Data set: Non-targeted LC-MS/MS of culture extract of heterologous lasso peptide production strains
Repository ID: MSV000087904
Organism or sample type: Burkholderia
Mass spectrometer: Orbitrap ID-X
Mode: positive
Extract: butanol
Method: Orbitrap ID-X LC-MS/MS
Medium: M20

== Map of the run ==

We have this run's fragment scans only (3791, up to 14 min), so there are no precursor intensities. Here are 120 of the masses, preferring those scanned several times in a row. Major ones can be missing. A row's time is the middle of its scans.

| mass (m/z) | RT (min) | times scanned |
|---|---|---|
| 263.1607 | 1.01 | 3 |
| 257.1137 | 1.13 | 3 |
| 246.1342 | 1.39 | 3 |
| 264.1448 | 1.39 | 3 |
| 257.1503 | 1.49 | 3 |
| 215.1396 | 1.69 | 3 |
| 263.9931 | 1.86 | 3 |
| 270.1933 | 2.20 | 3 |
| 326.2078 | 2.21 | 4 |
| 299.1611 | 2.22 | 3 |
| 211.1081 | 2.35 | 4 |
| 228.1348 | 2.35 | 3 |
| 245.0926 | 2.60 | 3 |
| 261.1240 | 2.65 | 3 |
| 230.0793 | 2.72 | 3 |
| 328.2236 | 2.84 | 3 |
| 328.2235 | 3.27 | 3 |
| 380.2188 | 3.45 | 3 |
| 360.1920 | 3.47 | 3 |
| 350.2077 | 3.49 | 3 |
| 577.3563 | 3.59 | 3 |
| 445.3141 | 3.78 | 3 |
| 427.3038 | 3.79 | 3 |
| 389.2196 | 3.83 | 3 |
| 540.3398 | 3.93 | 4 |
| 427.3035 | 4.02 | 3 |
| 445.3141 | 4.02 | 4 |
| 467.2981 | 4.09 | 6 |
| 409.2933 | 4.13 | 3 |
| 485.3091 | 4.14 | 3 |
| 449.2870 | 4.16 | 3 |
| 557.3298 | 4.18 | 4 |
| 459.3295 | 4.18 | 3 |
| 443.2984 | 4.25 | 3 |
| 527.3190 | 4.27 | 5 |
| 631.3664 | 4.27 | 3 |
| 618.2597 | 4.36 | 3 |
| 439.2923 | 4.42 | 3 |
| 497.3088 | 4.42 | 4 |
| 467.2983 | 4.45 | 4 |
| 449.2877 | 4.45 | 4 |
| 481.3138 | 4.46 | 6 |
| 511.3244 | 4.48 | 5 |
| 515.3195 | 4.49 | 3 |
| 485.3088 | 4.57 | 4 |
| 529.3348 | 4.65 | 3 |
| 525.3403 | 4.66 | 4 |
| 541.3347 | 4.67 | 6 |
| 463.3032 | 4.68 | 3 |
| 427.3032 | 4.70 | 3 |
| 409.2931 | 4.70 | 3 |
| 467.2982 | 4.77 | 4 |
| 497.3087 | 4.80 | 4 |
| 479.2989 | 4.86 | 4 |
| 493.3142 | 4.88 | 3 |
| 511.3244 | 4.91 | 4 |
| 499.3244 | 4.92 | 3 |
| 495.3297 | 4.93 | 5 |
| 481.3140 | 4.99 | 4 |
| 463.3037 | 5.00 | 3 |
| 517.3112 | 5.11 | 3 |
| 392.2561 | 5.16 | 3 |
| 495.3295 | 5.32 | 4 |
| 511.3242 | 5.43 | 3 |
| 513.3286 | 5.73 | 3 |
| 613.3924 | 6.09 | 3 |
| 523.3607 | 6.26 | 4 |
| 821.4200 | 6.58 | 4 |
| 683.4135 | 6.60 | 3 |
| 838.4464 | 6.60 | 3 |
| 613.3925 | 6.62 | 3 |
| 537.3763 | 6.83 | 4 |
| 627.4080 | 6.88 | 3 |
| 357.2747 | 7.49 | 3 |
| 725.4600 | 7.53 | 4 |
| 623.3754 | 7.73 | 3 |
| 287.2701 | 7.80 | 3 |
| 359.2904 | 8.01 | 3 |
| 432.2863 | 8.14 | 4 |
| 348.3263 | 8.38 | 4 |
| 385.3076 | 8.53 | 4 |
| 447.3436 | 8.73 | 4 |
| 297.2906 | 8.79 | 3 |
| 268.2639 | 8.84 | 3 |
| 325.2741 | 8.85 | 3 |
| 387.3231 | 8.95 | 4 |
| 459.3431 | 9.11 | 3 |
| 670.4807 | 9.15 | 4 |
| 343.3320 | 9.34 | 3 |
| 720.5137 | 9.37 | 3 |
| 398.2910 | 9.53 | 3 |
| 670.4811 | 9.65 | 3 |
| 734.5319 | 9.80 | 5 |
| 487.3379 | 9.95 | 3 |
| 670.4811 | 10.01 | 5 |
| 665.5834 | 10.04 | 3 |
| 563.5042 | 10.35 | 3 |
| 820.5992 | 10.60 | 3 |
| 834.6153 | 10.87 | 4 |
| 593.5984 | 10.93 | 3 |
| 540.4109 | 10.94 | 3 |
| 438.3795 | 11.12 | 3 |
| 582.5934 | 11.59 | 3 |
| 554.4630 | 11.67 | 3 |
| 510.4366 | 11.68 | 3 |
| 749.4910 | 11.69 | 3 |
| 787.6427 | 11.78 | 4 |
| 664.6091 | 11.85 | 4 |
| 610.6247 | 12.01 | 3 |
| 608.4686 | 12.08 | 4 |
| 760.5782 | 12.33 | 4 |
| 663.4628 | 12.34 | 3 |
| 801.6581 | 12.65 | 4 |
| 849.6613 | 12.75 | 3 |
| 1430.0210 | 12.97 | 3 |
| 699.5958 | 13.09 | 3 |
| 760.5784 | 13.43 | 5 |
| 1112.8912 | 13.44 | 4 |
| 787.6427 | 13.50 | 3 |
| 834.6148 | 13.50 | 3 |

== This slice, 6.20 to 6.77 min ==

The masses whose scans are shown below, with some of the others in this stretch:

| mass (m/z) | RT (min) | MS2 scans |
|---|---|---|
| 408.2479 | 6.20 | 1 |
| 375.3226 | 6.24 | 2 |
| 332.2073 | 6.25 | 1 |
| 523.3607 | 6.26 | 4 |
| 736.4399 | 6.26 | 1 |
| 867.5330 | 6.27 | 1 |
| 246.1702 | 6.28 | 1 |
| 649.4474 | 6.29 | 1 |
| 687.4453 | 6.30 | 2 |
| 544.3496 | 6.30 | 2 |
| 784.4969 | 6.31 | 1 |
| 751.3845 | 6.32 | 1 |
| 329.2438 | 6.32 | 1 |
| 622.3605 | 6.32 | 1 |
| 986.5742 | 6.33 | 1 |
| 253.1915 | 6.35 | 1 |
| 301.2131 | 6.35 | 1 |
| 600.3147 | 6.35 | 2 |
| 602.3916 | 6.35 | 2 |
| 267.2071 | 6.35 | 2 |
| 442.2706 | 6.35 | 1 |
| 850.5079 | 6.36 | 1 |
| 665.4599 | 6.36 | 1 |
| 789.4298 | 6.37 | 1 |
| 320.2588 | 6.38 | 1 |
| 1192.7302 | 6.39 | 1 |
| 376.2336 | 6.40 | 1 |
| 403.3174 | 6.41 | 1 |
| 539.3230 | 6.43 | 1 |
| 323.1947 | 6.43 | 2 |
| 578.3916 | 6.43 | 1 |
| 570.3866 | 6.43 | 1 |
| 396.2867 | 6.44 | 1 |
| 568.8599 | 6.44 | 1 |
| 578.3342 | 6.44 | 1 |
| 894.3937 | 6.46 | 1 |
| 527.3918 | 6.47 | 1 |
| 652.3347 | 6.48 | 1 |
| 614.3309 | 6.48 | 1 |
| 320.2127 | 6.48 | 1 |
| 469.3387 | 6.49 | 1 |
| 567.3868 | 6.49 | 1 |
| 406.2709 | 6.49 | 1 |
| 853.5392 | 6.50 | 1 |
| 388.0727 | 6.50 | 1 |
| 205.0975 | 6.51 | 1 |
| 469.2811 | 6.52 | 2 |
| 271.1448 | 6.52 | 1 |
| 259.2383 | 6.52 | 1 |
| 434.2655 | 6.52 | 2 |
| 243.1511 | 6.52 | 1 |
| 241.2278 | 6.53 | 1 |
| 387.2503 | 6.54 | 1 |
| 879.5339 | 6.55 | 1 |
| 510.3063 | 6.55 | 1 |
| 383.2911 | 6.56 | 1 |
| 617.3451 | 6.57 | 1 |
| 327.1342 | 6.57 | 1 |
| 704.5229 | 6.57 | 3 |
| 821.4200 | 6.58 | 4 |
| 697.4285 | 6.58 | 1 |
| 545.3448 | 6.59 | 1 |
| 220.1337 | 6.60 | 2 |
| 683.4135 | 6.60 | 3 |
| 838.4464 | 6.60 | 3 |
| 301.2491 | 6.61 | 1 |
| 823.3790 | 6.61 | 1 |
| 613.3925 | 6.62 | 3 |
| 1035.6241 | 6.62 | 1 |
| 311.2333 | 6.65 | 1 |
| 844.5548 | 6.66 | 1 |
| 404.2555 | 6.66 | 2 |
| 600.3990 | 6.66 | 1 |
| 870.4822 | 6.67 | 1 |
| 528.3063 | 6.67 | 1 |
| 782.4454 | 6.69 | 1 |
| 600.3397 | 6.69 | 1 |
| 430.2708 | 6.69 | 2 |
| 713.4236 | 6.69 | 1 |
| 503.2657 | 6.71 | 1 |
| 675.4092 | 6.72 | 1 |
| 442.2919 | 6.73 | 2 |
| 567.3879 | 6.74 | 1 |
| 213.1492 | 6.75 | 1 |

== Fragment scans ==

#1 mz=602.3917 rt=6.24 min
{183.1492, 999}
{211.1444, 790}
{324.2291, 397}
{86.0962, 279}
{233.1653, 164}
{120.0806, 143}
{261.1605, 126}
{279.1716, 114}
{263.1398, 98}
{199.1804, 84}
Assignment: Likely formula C32H51N5O6 ([M+H]+, ion C32H52N5O6+). Estimated probability 0.84.
Peaks:
m/z 86.0962 C5H12N+
m/z 120.0806 C8H10N+
m/z 183.1492 C10H19N2O+
m/z 199.1804 C11H23N2O+
m/z 211.1444 C11H19N2O2+
m/z 233.1653 C14H21N2O+
m/z 261.1605 C15H21N2O2+
m/z 263.1398 C14H19N2O3+
m/z 279.1716 C15H23N2O3+
m/z 324.2291 C17H30N3O3+

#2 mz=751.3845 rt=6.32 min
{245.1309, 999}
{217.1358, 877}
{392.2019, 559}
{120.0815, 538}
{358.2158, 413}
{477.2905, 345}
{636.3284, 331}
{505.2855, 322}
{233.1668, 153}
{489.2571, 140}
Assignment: Low-mass fragments fit 120.0815 C8H10N+. Possible markers: 120.0815 (phenylalanine immonium).

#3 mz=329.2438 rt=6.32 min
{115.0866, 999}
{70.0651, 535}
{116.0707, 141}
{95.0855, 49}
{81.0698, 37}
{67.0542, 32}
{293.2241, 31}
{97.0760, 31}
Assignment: Likely formula C17H32N2O4 ([M+H]+, ion C17H33N2O4+). Estimated probability 0.83. Class: Carboxylic acids and derivatives.
Peaks:
m/z 70.0651 C4H8N+
m/z 95.0855 C7H11+
m/z 115.0866 C5H11N2O+
m/z 116.0707 C5H10NO2+

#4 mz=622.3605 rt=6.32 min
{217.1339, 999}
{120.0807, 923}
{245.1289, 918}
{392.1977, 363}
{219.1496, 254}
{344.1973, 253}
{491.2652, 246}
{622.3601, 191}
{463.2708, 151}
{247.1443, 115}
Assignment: Likely formula C34H47N5O6 ([M+H]+, ion C34H48N5O6+). Estimated probability 1.00.
Peaks:
m/z 120.0807 C8H10N+
m/z 217.1339 C13H17N2O+
m/z 219.1496 C13H19N2O+
m/z 245.1289 C14H17N2O2+
m/z 247.1443 C14H19N2O2+
m/z 344.1973 C19H26N3O3+
m/z 392.1977 C23H26N3O3+
m/z 463.2708 C27H35N4O3+
m/z 491.2652 C28H35N4O4+
m/z 622.3601 C34H48N5O6+ (precursor)

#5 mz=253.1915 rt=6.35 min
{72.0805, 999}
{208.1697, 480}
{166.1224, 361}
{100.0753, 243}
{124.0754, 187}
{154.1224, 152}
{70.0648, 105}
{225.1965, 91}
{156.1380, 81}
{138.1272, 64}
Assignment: Ion formula C14H25N2O2+; adduct and structure open. Estimated probability 0.98.
Peaks:
m/z 70.0648 C4H8N+
m/z 72.0805 C4H10N+
m/z 100.0753 C5H10NO+
m/z 124.0754 C7H10NO+
m/z 138.1272 C9H16N+
m/z 154.1224 C9H16NO+ (loss of C5H9NO)
m/z 156.1380 C9H18NO+ (loss of C5H7NO)
m/z 166.1224 C10H16NO+ (loss of C4H9NO)
m/z 208.1697 C13H22NO+ (loss of CH3NO)
m/z 225.1965 C13H25N2O+ (loss of CO)

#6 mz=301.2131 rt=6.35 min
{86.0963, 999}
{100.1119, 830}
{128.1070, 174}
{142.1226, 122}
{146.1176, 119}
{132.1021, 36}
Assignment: Likely formula C15H28N2O4 ([M+H]+, ion C15H29N2O4+). Estimated probability 0.94. Class: Carboxylic acids and derivatives.
Peaks:
m/z 86.0963 C5H12N+
m/z 100.1119 C6H14N+
m/z 128.1070 C7H14NO+
m/z 142.1226 C8H16NO+
m/z 146.1176 C7H16NO2+

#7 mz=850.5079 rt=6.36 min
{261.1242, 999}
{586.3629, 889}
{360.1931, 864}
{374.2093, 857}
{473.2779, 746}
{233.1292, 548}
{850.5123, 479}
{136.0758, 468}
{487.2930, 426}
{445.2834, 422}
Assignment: Best ion formula, uncertain: C45H68N7O9+. Another ion of the same compound would help confirm this. Estimated probability 0.67.
Peaks:
m/z 136.0758 C8H10NO+
m/z 233.1292 C13H17N2O2+
m/z 261.1242 C14H17N2O3+
m/z 374.2093 C21H24N7+
m/z 586.3629 C36H48N3O4+
m/z 850.5123 C45H68N7O9+ (precursor)

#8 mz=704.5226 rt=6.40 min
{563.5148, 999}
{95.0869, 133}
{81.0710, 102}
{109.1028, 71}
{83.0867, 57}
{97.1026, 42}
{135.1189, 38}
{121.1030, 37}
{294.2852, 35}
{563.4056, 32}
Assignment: Ion formula C38H75NO8P+; adduct and structure open. Estimated probability 0.91. Class: Glycerophospholipids.
Peaks:
m/z 563.5148 C33H72O4P+

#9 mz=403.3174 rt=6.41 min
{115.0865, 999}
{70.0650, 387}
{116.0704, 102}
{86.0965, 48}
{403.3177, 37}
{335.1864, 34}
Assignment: Likely formula C21H42N2O5 ([M+H]+, ion C21H43N2O5+). Estimated probability 0.97. Class: Carboxylic acids and derivatives.
Peaks:
m/z 70.0650 C4H8N+
m/z 86.0965 C5H12N+
m/z 115.0865 C5H11N2O+
m/z 116.0704 C5H10NO2+
m/z 403.3177 C21H43N2O5+ (precursor)
Possible structures for C21H42N2O5 [M+H]+ (probability):
CCCCCCCCCCCCCC(O)C(O)C(=O)NC(CCCN)C(=O)O (in silico) 13%
NCCCC(NC(=O)CC(O)CCCCCCCCCCCCCO)C(=O)O (in silico) 7%
something else 80%

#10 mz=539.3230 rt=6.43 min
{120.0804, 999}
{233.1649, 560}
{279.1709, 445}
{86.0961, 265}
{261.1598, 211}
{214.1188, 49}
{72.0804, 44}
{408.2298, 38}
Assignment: Likely formula C30H42N4O5 ([M+H]+, ion C30H43N4O5+). Estimated probability 0.96.
Peaks:
m/z 72.0804 C4H10N+
m/z 86.0961 C5H12N+
m/z 120.0804 C8H10N+
m/z 214.1188 C9H16N3O3+
m/z 233.1649 C14H21N2O+
m/z 261.1598 C15H21N2O2+
m/z 279.1709 C15H23N2O3+

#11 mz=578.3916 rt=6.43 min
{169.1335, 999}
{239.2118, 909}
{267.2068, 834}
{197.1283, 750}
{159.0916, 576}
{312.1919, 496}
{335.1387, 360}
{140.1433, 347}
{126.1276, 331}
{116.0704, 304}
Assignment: Likely formula C30H51N5O6 ([M+H]+, ion C30H52N5O6+). Estimated probability 0.95. Class: Polypeptides.
Peaks:
m/z 116.0704 C5H10NO2+
m/z 126.1276 C8H16N+
m/z 140.1433 C9H18N+
m/z 159.0916 C10H11N2+
m/z 169.1335 C9H17N2O+
m/z 197.1283 C10H17N2O2+
m/z 239.2118 C14H27N2O+
m/z 267.2068 C15H27N2O2+
m/z 312.1919 C15H26N3O4+

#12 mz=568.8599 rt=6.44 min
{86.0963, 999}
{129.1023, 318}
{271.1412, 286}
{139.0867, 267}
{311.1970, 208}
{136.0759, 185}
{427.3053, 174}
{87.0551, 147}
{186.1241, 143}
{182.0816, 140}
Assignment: Low-mass fragments fit 139.0867 C7H11N2O+, 136.0759 C8H10NO+, 129.1023 C6H13N2O+, 87.0551 C3H7N2O+, 86.0963 C5H12N+. Possible markers: 136.0759 (tyrosine immonium), 86.0963 (leucine or isoleucine immonium).

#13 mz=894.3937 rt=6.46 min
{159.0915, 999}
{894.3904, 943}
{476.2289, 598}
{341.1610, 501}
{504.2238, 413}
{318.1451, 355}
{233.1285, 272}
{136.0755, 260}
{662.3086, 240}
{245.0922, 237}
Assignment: Low-mass fragments fit 159.0915 C10H11N2+, 136.0755 C8H10NO+. Possible markers: 159.0915 (tryptophan immonium), 136.0755 (tyrosine immonium).

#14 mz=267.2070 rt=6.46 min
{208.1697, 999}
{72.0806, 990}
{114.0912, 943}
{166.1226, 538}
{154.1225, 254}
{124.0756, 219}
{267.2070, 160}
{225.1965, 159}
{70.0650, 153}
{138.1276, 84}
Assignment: Ion formula C15H27N2O2+; adduct and structure open. Estimated probability 0.99.
Peaks:
m/z 70.0650 C4H8N+
m/z 72.0806 C4H10N+
m/z 114.0912 C6H12NO+
m/z 124.0756 C7H10NO+
m/z 138.1276 C9H16N+
m/z 154.1225 C9H16NO+
m/z 166.1226 C10H16NO+
m/z 208.1697 C13H22NO+ (loss of C2H5NO)
m/z 225.1965 C13H25N2O+ (loss of C2H2O)
m/z 267.2070 C15H27N2O2+ (precursor)

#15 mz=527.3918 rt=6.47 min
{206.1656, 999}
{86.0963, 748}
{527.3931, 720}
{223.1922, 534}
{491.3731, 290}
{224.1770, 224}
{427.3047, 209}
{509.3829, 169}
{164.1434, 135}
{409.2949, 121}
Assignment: Low-mass fragments fit 164.1434 C11H18N+, 86.0963 C5H12N+. Possible markers: 86.0963 (leucine or isoleucine immonium).

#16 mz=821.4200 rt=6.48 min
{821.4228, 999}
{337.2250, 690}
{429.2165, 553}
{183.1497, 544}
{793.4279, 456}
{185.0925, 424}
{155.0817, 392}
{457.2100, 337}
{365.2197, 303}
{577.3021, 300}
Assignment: Likely formula C41H56N8O10 ([M+H]+, ion C41H57N8O10+). Estimated probability 0.97.
Peaks:
m/z 155.0817 C7H11N2O2+
m/z 183.1497 C10H19N2O+
m/z 185.0925 C8H13N2O3+
m/z 793.4279 C40H57N8O9+ (loss of CO)
m/z 821.4228 C41H57N8O10+ (precursor)

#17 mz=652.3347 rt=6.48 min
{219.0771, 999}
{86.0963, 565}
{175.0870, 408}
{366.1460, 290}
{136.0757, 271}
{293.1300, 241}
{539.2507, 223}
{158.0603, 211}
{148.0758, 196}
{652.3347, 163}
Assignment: Best ion formula, uncertain: C34H46N5O8+. Estimated probability 0.61.
Peaks:
m/z 86.0963 C5H12N+
m/z 136.0757 C8H10NO+
m/z 148.0758 C9H10NO+
m/z 158.0603 C10H8NO+
m/z 175.0870 C10H11N2O+
m/z 219.0771 C11H11N2O3+
m/z 539.2507 C28H35N4O7+
m/z 652.3347 C34H46N5O8+ (precursor)

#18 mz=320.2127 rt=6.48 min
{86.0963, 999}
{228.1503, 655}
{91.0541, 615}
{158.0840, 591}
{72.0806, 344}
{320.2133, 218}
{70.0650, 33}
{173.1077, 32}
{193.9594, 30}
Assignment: Ion formula C21H26N3+; adduct and structure open. Estimated probability 0.99.
Peaks:
m/z 72.0806 C4H10N+
m/z 86.0963 C5H12N+
m/z 91.0541 C7H7+
m/z 158.0840 C10H10N2+•
m/z 228.1503 C14H18N3+ (loss of C7H8)
m/z 320.2133 C21H26N3+ (precursor)

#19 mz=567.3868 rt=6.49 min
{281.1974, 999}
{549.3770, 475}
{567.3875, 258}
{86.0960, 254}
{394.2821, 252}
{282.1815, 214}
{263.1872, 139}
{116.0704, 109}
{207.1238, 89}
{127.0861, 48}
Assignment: Neutral losses: H2O to 549.3770. Low-mass fragments fit 116.0704 C5H10NO2+, 86.0960 C5H12N+. Possible markers: 86.0960 (leucine or isoleucine immonium).

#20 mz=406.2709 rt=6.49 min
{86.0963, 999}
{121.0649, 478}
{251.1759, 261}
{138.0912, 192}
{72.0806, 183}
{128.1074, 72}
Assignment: Best ion formula, uncertain: C22H36N3O4+. Estimated probability 0.88.
Peaks:
m/z 72.0806 C4H10N+
m/z 86.0963 C5H12N+
m/z 121.0649 C8H9O+
m/z 128.1074 C7H14NO+
m/z 138.0912 C8H12NO+
m/z 251.1759 C14H23N2O2+

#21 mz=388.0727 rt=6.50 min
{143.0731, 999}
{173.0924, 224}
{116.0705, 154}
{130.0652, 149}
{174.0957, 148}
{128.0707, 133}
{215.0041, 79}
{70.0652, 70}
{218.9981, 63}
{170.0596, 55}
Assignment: Low-mass fragments fit 173.0924 C7H13N2O3+, 130.0652 C9H8N+, 128.0707 C6H10NO2+, 116.0705 C5H10NO2+, 70.0652 C4H8N+.

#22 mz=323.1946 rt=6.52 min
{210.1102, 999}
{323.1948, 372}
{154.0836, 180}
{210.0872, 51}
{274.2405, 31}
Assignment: Appears at about the same time as scan 6, and together they fit one molecule, C15H28N2O4, as [M+H]+ there and [M+Na]+ here. The ion is then C15H28N2NaO4+.
Peaks:
m/z 154.0836 C6H13NNaO2+
m/z 210.1102 C9H17NNaO3+
m/z 323.1948 C15H28N2NaO4+ (precursor)

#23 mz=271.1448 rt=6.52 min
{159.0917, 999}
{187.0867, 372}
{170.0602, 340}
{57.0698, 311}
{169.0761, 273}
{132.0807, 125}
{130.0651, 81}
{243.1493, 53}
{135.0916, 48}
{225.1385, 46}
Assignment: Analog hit: N-Acetyltryptophan | CC(O)=NC(Cc1c[nH]c2ccccc12)C(=O)O | [M+H-H2O]+ | delta +42.0470 | +C3H6. Ion formula C16H19N2O2+. The formula is firmer than the structure.
Peaks:
m/z 130.0651 C9H8N+
m/z 132.0807 C9H10N+
m/z 159.0917 C10H11N2+
m/z 169.0761 C11H9N2+
m/z 170.0602 C11H8NO+
m/z 187.0867 C11H11N2O+ (loss of C5H8O)
m/z 225.1385 C15H17N2+ (loss of CH2O2)
m/z 243.1493 C15H19N2O+ (loss of CO)

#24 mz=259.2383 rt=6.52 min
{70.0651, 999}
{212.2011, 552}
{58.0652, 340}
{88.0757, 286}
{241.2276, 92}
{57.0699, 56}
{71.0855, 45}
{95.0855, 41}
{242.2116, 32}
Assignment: Likely formula C14H30N2O2 ([M+H]+, ion C14H31N2O2+). Estimated probability 0.99.
Peaks:
m/z 57.0699 C4H9+
m/z 58.0652 C3H8N+
m/z 70.0651 C4H8N+
m/z 71.0855 C5H11+
m/z 88.0757 C4H10NO+
m/z 95.0855 C7H11+
m/z 212.2011 C13H26NO+ (loss of CH5NO)
m/z 241.2276 C14H29N2O+ (loss of H2O)

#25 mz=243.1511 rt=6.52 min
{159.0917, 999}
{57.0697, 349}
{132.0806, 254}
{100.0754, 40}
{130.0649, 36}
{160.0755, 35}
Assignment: Ion formula C15H19N2O+; adduct and structure open. Estimated probability 0.99.
Peaks:
m/z 57.0697 C4H9+
m/z 100.0754 C5H10NO+
m/z 132.0806 C9H10N+
m/z 159.0917 C10H11N2+ (loss of C5H8O)

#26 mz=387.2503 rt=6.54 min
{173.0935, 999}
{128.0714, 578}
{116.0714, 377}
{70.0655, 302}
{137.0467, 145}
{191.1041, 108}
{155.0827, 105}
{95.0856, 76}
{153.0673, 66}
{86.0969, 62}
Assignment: Low-mass fragments fit 95.0856 C7H11+, 86.0969 C5H12N+, 70.0655 C4H8N+. Possible markers: 70.0655 (proline immonium).

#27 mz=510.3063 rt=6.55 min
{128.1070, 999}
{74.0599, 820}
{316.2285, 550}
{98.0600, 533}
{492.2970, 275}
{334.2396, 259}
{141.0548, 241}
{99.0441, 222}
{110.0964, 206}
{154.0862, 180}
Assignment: Ion formula C27H44NO8+; adduct and structure open. Estimated probability 1.00.
Peaks:
m/z 74.0599 C3H8NO+
m/z 98.0600 C5H8NO+
m/z 99.0441 C5H7O2+
m/z 110.0964 C7H12N+
m/z 128.1070 C7H14NO+
m/z 141.0548 C7H9O3+
m/z 154.0862 C8H12NO2+
m/z 316.2285 C20H30NO2+
m/z 492.2970 C27H42NO7+ (loss of H2O)

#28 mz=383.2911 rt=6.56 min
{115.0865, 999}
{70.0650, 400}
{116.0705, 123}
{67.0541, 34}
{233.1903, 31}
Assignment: Likely formula C21H38N2O4 ([M+H]+, ion C21H39N2O4+). Estimated probability 0.85. Class: Carboxylic acids and derivatives.
Peaks:
m/z 70.0650 C4H8N+
m/z 115.0865 C5H11N2O+
m/z 116.0705 C5H10NO2+

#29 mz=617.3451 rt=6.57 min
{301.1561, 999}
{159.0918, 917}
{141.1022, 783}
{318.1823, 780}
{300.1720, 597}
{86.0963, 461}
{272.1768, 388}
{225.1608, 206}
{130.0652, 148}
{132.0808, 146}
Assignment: Likely formula C34H44N6O5 ([M+H]+, ion C34H45N6O5+). Estimated probability 0.97. Class: Polypeptides.
Peaks:
m/z 86.0963 C5H12N+
m/z 130.0652 C9H8N+
m/z 132.0808 C9H10N+
m/z 141.1022 C7H13N2O+
m/z 159.0918 C10H11N2+
m/z 301.1561 C17H21N2O3+

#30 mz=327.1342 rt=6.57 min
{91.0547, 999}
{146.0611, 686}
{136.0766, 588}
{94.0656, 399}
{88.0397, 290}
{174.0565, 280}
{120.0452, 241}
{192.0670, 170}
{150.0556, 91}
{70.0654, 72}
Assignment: Ion formula C18H19N2O4+; adduct and structure open. Estimated probability 0.96.
Peaks:
m/z 70.0654 C4H8N+
m/z 88.0397 C3H6NO2+
m/z 91.0547 C7H7+
m/z 94.0656 C6H8N+
m/z 120.0452 C7H6NO+
m/z 136.0766 C8H10NO+
m/z 150.0556 C8H8NO2+

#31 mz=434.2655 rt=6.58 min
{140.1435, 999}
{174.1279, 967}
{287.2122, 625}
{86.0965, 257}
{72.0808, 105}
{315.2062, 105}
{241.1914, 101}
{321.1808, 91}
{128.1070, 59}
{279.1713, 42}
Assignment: Likely formula C23H35N3O5 ([M+H]+, ion C23H36N3O5+). Estimated probability 0.83. Class: Carboxylic acids and derivatives.
Peaks:
m/z 72.0808 C4H10N+
m/z 86.0965 C5H12N+
m/z 128.1070 C7H14NO+
m/z 140.1435 C9H18N+
m/z 174.1279 C12H16N+
m/z 241.1914 C13H25N2O2+
m/z 279.1713 C15H23N2O3+
m/z 287.2122 C18H27N2O+
m/z 315.2062 C19H27N2O2+
m/z 321.1808 C17H25N2O4+

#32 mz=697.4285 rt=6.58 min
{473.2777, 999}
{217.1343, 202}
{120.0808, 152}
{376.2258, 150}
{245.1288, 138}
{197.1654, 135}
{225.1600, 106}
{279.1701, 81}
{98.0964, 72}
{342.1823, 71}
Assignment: Likely formula C37H56N6O7 ([M+H]+, ion C37H57N6O7+). Estimated probability 0.93. Class: Polypeptides.
Peaks:
m/z 98.0964 C6H12N+
m/z 120.0808 C8H10N+
m/z 197.1654 C11H21N2O+
m/z 217.1343 C13H17N2O+
m/z 225.1600 C12H21N2O2+
m/z 245.1288 C14H17N2O2+
m/z 279.1701 C15H23N2O3+

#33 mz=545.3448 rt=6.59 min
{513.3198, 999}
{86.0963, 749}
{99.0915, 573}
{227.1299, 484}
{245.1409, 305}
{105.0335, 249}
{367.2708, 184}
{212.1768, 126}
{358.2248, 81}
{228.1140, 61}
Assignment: Low-mass fragments fit 99.0915 C5H11N2+, 86.0963 C5H12N+. Possible markers: 86.0963 (leucine or isoleucine immonium).

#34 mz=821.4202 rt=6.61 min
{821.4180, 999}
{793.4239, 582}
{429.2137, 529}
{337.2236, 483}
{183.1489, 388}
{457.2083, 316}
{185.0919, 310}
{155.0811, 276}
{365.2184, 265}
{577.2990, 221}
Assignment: Likely formula C41H56N8O10 ([M+H]+, ion C41H57N8O10+). Estimated probability 0.97.
Peaks:
m/z 155.0811 C7H11N2O2+
m/z 183.1489 C10H19N2O+
m/z 185.0919 C8H13N2O3+
m/z 793.4239 C40H57N8O9+ (loss of CO)
m/z 821.4180 C41H57N8O10+ (precursor)

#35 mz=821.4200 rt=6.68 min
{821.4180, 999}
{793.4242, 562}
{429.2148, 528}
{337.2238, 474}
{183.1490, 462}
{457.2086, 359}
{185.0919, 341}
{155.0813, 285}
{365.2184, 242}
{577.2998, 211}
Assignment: Likely formula C41H56N8O10 ([M+H]+, ion C41H57N8O10+). Estimated probability 0.97.
Peaks:
m/z 155.0813 C7H11N2O2+
m/z 183.1490 C10H19N2O+
m/z 185.0919 C8H13N2O3+
m/z 337.2238 C17H29N4O3+
m/z 793.4242 C40H57N8O9+ (loss of CO)
m/z 821.4180 C41H57N8O10+ (precursor)

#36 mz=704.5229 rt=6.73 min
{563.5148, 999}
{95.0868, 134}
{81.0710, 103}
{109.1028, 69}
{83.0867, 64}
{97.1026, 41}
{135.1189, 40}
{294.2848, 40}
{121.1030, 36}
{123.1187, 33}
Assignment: Ion formula C38H75NO8P+; adduct and structure open. Estimated probability 0.91. Class: Glycerophospholipids.
Peaks:
m/z 563.5148 C33H72O4P+

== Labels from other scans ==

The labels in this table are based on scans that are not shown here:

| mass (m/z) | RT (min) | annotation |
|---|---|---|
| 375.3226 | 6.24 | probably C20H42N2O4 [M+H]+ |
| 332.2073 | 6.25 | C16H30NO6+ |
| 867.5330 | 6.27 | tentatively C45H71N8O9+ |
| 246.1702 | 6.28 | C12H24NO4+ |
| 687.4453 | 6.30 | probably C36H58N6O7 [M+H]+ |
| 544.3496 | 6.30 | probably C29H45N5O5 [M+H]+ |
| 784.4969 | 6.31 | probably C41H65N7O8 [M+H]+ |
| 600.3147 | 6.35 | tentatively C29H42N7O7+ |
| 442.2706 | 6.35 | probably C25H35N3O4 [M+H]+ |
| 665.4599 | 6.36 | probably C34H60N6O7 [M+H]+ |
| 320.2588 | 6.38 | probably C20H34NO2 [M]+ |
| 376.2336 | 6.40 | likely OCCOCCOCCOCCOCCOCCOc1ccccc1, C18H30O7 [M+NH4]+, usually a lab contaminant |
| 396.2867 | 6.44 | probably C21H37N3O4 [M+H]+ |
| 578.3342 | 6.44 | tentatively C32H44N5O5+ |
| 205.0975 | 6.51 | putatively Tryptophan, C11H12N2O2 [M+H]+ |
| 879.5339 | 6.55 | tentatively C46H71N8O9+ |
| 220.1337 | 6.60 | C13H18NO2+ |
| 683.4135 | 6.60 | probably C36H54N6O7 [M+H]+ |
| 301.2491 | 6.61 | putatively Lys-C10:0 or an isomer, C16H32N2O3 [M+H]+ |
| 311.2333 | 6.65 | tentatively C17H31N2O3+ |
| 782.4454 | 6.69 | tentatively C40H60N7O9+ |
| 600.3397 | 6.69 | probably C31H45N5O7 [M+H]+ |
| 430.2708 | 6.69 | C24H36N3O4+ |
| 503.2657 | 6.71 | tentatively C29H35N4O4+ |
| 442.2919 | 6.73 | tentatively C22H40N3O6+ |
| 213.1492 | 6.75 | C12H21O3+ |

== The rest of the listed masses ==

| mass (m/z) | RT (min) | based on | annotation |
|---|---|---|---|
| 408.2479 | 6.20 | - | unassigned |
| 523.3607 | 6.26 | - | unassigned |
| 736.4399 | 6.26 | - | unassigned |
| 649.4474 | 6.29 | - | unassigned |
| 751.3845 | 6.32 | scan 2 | unassigned |
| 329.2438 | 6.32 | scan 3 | probably C17H32N2O4 [M+H]+ |
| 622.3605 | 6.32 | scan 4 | probably C34H47N5O6 [M+H]+ |
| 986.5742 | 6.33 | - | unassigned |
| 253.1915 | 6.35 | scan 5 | C14H25N2O2+ |
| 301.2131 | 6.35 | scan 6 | probably C15H28N2O4 [M+H]+ |
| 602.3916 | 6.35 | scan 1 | probably C32H51N5O6 [M+H]+ |
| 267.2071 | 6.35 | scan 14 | C15H27N2O2+ |
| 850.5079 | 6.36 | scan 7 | tentatively C45H68N7O9+ |
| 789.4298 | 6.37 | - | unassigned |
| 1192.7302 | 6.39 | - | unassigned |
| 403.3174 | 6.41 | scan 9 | probably C21H42N2O5 [M+H]+ |
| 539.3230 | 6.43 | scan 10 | probably C30H42N4O5 [M+H]+ |
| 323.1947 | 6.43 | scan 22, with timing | probably [M+Na]+ of the molecule that gives 301.2131 (C15H28N2O4) |
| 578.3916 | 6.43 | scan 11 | probably C30H51N5O6 [M+H]+ |
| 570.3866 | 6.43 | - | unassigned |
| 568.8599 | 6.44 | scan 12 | unassigned |
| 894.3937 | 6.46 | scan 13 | unassigned |
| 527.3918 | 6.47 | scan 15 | unassigned |
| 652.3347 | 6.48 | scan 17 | tentatively C34H46N5O8+ |
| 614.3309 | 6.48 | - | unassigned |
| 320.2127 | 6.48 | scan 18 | C21H26N3+ |
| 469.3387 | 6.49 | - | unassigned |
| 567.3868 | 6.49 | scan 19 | unassigned |
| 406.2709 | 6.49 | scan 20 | tentatively C22H36N3O4+ |
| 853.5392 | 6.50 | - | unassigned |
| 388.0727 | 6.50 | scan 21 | unassigned |
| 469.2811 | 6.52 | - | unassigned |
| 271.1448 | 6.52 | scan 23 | C16H19N2O2+ |
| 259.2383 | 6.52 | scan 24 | probably C14H30N2O2 [M+H]+ |
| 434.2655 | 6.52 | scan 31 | probably C23H35N3O5 [M+H]+ |
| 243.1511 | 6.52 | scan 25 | C15H19N2O+ |
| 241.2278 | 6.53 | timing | probably [M+H-H2O]+ of the molecule that gives 259.2383 (C14H30N2O2) |
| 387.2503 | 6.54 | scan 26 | unassigned |
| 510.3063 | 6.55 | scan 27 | C27H44NO8+ |
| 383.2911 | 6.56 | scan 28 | probably C21H38N2O4 [M+H]+ |
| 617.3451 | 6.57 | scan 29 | probably C34H44N6O5 [M+H]+ |
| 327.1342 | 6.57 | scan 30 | C18H19N2O4+ |
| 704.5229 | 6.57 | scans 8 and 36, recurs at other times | C38H75NO8P+ (perhaps background, or a peak's tail) |
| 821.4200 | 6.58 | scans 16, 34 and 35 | probably C41H56N8O10 [M+H]+ |
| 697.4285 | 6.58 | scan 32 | probably C37H56N6O7 [M+H]+ |
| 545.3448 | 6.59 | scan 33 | unassigned |
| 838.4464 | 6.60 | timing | probably [M+NH4]+ of the molecule that gives 821.4200 (C41H56N8O10) |
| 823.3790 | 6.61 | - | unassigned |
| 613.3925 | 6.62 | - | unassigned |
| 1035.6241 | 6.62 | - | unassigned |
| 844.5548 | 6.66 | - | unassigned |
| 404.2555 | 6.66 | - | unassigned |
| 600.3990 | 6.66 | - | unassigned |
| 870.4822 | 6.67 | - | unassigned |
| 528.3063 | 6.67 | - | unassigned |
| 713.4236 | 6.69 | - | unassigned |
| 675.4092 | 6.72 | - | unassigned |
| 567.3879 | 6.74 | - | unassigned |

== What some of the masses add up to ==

- At 6.35 min, 2 masses probably come from one molecule, C15H28N2O4: 301.2131 [M+H]+ and 323.1947 [M+Na]+.
- At 6.52 min, 2 masses probably come from one molecule, C14H30N2O2: 259.2383 [M+H]+ and 241.2278 [M+H-H2O]+.
- At 6.58 min, 2 masses probably come from one molecule, C41H56N8O10: 821.4200 [M+H]+ and 838.4464 [M+NH4]+.